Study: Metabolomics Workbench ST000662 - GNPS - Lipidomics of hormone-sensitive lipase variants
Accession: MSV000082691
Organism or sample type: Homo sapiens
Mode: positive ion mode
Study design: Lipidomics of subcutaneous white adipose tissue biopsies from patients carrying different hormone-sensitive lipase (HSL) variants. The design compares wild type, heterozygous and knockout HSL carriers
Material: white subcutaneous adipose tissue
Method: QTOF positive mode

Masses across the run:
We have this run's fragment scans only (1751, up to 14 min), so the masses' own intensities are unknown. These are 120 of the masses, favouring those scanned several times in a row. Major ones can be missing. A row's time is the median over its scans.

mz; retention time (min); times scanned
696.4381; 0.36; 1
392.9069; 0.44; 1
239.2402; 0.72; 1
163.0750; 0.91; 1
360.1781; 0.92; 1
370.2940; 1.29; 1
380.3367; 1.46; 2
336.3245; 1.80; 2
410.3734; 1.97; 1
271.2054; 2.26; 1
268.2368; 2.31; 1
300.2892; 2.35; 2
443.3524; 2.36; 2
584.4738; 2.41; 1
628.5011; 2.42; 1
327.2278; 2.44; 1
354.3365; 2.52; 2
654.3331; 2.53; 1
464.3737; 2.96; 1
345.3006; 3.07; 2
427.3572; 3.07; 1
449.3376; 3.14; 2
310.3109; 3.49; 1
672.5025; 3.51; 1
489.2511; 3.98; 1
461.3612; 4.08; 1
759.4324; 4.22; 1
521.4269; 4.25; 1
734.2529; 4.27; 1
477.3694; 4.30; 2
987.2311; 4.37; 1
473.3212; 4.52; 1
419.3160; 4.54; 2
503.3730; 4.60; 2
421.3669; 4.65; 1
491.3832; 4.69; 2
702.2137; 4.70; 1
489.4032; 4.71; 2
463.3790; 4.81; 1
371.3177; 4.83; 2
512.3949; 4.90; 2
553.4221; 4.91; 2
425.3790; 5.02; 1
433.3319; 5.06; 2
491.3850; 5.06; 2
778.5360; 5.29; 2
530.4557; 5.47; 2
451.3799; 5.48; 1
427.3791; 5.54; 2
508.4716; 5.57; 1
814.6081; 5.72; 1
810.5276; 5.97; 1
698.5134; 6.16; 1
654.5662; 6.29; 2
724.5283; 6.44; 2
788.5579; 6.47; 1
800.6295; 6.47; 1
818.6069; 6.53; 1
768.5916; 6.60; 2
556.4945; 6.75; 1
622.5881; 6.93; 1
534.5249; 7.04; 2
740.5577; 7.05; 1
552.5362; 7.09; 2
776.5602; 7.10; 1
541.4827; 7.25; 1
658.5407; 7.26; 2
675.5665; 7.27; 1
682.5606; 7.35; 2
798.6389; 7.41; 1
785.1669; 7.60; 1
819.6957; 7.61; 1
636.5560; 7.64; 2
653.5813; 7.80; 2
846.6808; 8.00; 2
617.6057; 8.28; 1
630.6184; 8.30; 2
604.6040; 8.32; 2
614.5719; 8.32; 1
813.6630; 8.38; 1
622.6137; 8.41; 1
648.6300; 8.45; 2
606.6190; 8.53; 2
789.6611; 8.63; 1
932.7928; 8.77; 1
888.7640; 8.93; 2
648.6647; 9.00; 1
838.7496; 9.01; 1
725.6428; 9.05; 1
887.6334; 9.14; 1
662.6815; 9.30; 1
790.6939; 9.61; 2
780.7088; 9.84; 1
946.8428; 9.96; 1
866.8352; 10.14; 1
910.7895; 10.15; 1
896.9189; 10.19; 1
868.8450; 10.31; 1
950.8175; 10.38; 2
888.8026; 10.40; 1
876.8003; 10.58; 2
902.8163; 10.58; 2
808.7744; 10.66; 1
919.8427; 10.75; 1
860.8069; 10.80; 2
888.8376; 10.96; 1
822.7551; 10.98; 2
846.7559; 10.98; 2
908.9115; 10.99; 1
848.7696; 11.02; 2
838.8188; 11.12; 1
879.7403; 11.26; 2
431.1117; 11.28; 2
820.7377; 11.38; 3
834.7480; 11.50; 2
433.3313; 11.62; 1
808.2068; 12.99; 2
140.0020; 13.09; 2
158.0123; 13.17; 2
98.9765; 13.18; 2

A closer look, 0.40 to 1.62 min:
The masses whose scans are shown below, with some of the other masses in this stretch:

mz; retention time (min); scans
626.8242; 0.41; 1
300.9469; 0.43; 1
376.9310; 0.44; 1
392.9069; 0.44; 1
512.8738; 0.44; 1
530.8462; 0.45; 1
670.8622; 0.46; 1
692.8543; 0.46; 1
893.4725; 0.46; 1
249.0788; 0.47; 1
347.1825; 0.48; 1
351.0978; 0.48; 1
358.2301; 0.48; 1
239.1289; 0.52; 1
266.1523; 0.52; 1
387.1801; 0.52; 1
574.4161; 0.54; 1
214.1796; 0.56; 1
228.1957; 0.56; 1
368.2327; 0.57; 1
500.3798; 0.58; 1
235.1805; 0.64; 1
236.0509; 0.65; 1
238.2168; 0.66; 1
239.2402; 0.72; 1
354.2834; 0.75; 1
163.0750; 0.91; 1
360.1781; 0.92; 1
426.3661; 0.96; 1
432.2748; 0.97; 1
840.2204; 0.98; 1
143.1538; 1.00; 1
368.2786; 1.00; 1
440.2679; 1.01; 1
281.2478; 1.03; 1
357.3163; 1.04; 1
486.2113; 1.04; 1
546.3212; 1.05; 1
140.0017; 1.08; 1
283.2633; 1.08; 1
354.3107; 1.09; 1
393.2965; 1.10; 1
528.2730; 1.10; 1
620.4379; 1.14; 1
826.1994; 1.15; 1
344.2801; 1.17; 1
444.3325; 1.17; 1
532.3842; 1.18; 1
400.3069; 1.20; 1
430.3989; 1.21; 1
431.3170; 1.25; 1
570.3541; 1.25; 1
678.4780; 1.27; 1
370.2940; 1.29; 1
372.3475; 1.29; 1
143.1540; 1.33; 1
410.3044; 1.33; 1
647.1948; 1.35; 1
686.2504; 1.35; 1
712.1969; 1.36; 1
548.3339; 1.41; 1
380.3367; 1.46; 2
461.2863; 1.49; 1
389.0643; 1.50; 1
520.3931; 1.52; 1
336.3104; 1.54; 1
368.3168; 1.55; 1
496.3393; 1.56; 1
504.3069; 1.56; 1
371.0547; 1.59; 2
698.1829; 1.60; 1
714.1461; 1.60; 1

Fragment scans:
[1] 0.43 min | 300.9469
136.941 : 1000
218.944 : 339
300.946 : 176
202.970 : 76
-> Reads as inorganic or metal-containing ion.

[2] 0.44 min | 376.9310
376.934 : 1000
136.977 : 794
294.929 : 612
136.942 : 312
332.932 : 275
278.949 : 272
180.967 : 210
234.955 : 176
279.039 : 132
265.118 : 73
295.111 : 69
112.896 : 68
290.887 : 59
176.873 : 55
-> Reads as inorganic or metal-containing ion.

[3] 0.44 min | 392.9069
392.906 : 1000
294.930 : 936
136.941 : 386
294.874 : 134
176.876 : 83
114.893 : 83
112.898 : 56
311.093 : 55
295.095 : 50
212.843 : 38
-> Reads as inorganic or metal-containing ion.

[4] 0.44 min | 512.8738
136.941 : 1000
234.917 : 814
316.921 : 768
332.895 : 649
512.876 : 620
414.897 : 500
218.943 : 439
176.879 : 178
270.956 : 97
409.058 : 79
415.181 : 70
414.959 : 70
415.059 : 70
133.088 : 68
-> Reads as inorganic or metal-containing ion.

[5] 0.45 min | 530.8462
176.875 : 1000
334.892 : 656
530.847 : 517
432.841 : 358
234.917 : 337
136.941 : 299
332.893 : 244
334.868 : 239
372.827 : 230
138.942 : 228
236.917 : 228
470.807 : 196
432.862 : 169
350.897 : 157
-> Reads as inorganic or metal-containing ion. This scan alone may not settle the call.

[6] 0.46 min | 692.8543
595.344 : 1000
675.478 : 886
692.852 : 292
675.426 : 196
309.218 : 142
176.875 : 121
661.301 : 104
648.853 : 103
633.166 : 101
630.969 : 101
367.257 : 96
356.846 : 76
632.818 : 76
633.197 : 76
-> Reads as inorganic or metal-containing ion. This scan alone may not settle the call.

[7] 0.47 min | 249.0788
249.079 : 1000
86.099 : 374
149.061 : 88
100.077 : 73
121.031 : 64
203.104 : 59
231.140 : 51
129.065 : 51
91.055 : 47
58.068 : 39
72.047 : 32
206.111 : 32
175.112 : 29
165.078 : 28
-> Low-mass fragments fit 91.055 C7H7+. No formula scored well. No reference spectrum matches.

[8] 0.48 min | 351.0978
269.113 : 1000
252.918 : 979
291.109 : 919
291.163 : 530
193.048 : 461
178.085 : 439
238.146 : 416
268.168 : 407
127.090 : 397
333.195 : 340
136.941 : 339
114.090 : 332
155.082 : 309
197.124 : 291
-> No formula scored well. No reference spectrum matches.

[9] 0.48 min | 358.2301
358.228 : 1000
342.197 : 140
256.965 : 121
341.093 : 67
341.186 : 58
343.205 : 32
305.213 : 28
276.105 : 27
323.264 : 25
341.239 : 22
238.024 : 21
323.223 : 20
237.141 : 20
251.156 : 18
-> [M]+ of C24H28N3, probably CNc1ccc(C(=C2C=CC(=[N+](C)C)C=C2)c2ccc(N(C)C)cc2)cc1.

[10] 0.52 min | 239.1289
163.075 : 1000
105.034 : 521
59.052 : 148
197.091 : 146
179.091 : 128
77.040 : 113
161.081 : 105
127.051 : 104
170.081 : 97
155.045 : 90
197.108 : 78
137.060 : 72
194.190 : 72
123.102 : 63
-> Losses from the precursor: C6H6 to 161.081. Ranked ion formulas (unconfirmed): C13H19O4+ 0.70. If right, neutral C13H18O4, [M+H]+. If C13H19O4+: fragment formulas: 163.075 C10H11O2+, 161.081 C7H13O4+, 137.060 C8H9O2+, 105.034 C7H5O+. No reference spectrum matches.

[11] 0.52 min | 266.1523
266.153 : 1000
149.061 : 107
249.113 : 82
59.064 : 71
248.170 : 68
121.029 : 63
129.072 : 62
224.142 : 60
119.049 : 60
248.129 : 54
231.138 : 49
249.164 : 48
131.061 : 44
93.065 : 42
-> Tentative composition C13H25KNO2+. This ion alone may not settle the call.

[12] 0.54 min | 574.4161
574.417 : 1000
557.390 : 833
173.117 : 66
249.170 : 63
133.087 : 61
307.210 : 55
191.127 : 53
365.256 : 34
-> Losses from the precursor: NH3 to 557.390. Low-mass fragments fit 133.087 C6H13O3+. No formula scored well. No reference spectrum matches.

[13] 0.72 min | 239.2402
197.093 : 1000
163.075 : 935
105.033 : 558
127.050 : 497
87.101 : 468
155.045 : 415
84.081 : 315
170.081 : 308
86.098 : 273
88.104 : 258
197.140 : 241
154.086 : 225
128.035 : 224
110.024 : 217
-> No formula scored well. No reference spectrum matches.

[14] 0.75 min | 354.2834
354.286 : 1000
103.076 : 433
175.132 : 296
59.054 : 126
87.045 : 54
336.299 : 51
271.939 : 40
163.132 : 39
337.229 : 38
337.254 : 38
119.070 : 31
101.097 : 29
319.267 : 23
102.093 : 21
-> [M+NH4]+ of C17H36O6; best candidate, uncertain: CCCCOCCOCCOCOCCOCCOCCCC.
Structure candidates for C17H36O6 [M+NH4]+, most likely first:
CCCCOCCOCCOCOCCOCCOCCCC, p=58%
none of these, p=42%
Peaks:
354.286: C17H40NO6+ precursor
175.132: C9H19O3+
163.132: C8H19O3+
119.070: C5H11O3+
103.076: C5H11O2+
101.097: C6H13O+
87.045: C4H7O2+

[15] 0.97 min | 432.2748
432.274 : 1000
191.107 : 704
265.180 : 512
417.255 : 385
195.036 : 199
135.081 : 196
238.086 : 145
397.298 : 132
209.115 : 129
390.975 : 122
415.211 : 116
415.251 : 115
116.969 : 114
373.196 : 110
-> C25H38NO5+; most likely C25H34O5 as [M+NH4]+. No structure assigned.

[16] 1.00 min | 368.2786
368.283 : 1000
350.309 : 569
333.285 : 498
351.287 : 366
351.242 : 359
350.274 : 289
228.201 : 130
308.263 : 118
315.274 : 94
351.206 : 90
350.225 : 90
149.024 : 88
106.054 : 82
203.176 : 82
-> Tentative composition C21H38NO4+.

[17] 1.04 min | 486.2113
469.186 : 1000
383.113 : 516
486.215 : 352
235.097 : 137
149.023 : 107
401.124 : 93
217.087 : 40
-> C26H32NO8+; most likely C26H28O8 as [M+NH4]+. No structure assigned.
Structure candidates for C26H28O8 [M+NH4]+, most likely first:
CC1(C)COC(=O)c2ccc(cc2)C(=O)OCC(C)(C)COC(=O)c2ccc(cc2)C(=O)OC1, p=23%
CC1(C)COC(=O)c2cccc(c2)C(=O)OCC(C)(C)COC(=O)c2cccc(c2)C(=O)OC1, p=20%
CC1(C)COC(=O)c2ccccc2C(=O)OCC(C)(C)COC(=O)c2ccccc2C(=O)OC1, p=17%
O=C1OCCCCCOC(=O)c2ccc(cc2)C(=O)OCCCCCOC(=O)c2ccc1cc2, p=4%
none of these, p=36%
Peaks:
486.215: C26H32NO8+ precursor
469.186: C26H29O8+
401.124: C21H21O8+
383.113: C21H19O7+
235.097: C13H15O4+
217.087: C13H13O3+
149.023: C8H5O3+

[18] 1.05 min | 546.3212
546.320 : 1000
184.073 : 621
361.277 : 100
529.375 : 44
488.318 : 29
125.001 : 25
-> Tentative composition C27H49NO8P+.
Peaks:
546.320: C27H49NO8P+ precursor
488.318: C25H47NO6P+
184.073: C5H15NO4P+

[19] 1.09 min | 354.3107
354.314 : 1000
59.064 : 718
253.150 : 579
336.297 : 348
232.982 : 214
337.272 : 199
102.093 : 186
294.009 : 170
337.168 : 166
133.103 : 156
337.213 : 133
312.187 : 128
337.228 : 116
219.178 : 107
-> Low-mass fragments fit 102.093 C5H12NO+. No formula scored well. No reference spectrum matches.

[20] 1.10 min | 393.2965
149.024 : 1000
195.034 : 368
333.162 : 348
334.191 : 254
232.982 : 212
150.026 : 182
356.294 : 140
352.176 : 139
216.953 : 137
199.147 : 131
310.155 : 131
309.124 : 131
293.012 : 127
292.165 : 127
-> No formula scored well. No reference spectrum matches.

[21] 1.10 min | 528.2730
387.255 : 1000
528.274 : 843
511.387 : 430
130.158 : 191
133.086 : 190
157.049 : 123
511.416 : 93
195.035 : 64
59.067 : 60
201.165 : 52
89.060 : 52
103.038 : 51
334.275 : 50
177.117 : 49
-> Losses from the precursor: C2H8NO4P to 387.255. Low-mass fragments fit 130.158 C8H20N+, 103.038 C4H7O3+, 89.060 C4H9O2+. No formula scored well. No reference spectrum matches.

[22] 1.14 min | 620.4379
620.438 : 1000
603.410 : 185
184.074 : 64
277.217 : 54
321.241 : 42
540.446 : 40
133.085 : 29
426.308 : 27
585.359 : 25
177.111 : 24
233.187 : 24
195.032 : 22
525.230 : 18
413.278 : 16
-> Losses from the precursor: NH3 to 603.410. No formula scored well. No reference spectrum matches.

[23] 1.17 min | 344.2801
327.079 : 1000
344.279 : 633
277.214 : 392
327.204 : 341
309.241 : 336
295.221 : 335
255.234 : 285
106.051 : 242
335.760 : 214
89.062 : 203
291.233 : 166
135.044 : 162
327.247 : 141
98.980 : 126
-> Tentative composition C19H38NO4+.

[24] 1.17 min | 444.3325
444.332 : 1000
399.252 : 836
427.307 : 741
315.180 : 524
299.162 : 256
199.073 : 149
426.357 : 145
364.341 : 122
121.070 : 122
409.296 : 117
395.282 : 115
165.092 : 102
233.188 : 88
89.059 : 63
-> Ion formula C24H46NO6+; adduct and structure open. This scan alone may not settle the call.

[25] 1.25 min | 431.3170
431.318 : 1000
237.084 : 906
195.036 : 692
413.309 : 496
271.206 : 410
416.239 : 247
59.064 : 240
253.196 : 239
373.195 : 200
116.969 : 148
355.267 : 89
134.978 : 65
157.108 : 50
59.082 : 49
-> Tentative composition C27H43O4+.

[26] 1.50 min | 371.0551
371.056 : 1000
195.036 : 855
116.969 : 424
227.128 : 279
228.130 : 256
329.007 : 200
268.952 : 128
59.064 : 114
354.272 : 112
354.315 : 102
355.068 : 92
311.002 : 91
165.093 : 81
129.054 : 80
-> Reads as metal adduct ion. This scan alone may not settle the call.

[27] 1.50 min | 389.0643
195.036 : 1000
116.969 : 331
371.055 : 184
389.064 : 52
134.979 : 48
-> Possibly a dimer of the ion at 195.036. Losses from the precursor: H2O to 371.055. No formula scored well. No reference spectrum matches.

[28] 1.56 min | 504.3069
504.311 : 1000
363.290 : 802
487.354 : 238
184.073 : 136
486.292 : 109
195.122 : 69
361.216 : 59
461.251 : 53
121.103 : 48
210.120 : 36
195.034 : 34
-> Ion formula C25H47NO7P+; adduct and structure open. Class: Glycerophospholipids.
Peaks:
504.311: C25H47NO7P+ precursor
363.290: C23H39O3+
361.216: C18H34O5P+
184.073: C5H15NO4P+

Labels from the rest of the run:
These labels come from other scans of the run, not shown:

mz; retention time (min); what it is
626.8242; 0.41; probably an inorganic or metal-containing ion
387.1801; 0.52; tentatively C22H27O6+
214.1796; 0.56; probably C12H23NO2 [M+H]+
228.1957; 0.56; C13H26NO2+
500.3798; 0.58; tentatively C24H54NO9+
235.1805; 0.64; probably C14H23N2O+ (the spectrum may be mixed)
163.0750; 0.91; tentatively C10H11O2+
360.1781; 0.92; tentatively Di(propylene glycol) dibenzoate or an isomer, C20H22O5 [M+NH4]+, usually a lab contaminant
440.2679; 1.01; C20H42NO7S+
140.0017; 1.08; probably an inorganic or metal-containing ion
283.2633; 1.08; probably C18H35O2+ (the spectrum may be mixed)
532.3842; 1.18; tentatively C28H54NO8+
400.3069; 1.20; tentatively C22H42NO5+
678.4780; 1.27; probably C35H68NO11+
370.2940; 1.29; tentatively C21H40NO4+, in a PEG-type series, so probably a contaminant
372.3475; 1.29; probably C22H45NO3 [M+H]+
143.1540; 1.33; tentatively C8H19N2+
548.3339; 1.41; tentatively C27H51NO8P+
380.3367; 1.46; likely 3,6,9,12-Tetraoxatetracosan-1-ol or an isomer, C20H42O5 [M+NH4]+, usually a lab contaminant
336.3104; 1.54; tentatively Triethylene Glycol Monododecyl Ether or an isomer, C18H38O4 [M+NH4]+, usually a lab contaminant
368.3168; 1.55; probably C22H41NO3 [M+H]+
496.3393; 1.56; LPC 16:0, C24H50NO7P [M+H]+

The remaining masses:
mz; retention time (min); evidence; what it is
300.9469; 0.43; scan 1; probably an inorganic or metal-containing ion
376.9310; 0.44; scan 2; probably an inorganic or metal-containing ion
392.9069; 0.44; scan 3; probably an inorganic or metal-containing ion
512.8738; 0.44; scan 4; probably an inorganic or metal-containing ion
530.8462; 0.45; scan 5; probably an inorganic or metal-containing ion
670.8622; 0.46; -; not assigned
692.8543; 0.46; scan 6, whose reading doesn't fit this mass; not assigned
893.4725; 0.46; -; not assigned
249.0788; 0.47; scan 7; not assigned
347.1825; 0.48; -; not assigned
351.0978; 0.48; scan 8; not assigned
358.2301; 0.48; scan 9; likely CNc1ccc(C(=C2C=CC(=[N+](C)C)C=C2)c2ccc(N(C)C)cc2)cc1, C24H28N3 [M]+, usually a lab contaminant
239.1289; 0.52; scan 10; not assigned
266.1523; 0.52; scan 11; tentatively C13H25KNO2+
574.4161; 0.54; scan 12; not assigned
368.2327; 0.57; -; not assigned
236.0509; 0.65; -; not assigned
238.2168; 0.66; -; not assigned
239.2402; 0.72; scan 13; not assigned
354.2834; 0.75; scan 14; tentatively CCCCOCCOCCOCOCCOCCOCCCC, C17H36O6 [M+NH4]+, usually a lab contaminant
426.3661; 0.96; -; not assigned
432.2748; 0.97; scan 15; probably C25H34O5 [M+NH4]+
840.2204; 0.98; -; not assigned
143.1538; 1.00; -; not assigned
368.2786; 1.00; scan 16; tentatively C21H38NO4+
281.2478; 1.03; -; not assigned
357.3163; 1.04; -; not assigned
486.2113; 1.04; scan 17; probably C26H28O8 [M+NH4]+
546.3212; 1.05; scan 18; tentatively C27H49NO8P+
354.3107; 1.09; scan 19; not assigned
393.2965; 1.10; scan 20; not assigned
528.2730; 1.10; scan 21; not assigned
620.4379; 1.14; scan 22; not assigned
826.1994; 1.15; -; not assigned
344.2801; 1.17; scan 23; tentatively C19H38NO4+
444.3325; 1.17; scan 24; probably C24H46NO6+
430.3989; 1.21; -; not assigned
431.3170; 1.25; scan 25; tentatively C27H43O4+
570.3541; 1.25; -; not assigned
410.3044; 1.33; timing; probably [M+K]+ of the molecule that gives 372.3475 (C22H45NO3)
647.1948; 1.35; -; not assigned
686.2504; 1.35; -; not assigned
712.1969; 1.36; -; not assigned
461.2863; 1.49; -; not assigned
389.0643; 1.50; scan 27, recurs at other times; not assigned (perhaps background, or a peak's tail)
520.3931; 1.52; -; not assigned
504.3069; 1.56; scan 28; C25H47NO7P+
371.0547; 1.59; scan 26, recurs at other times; probably a metal adduct ion (perhaps background, or a peak's tail)
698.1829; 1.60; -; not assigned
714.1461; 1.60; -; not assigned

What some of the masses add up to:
- At 1.29 min, 2 masses probably come from one molecule, C22H45NO3: 372.3475 [M+H]+ and 410.3044 [M+K]+.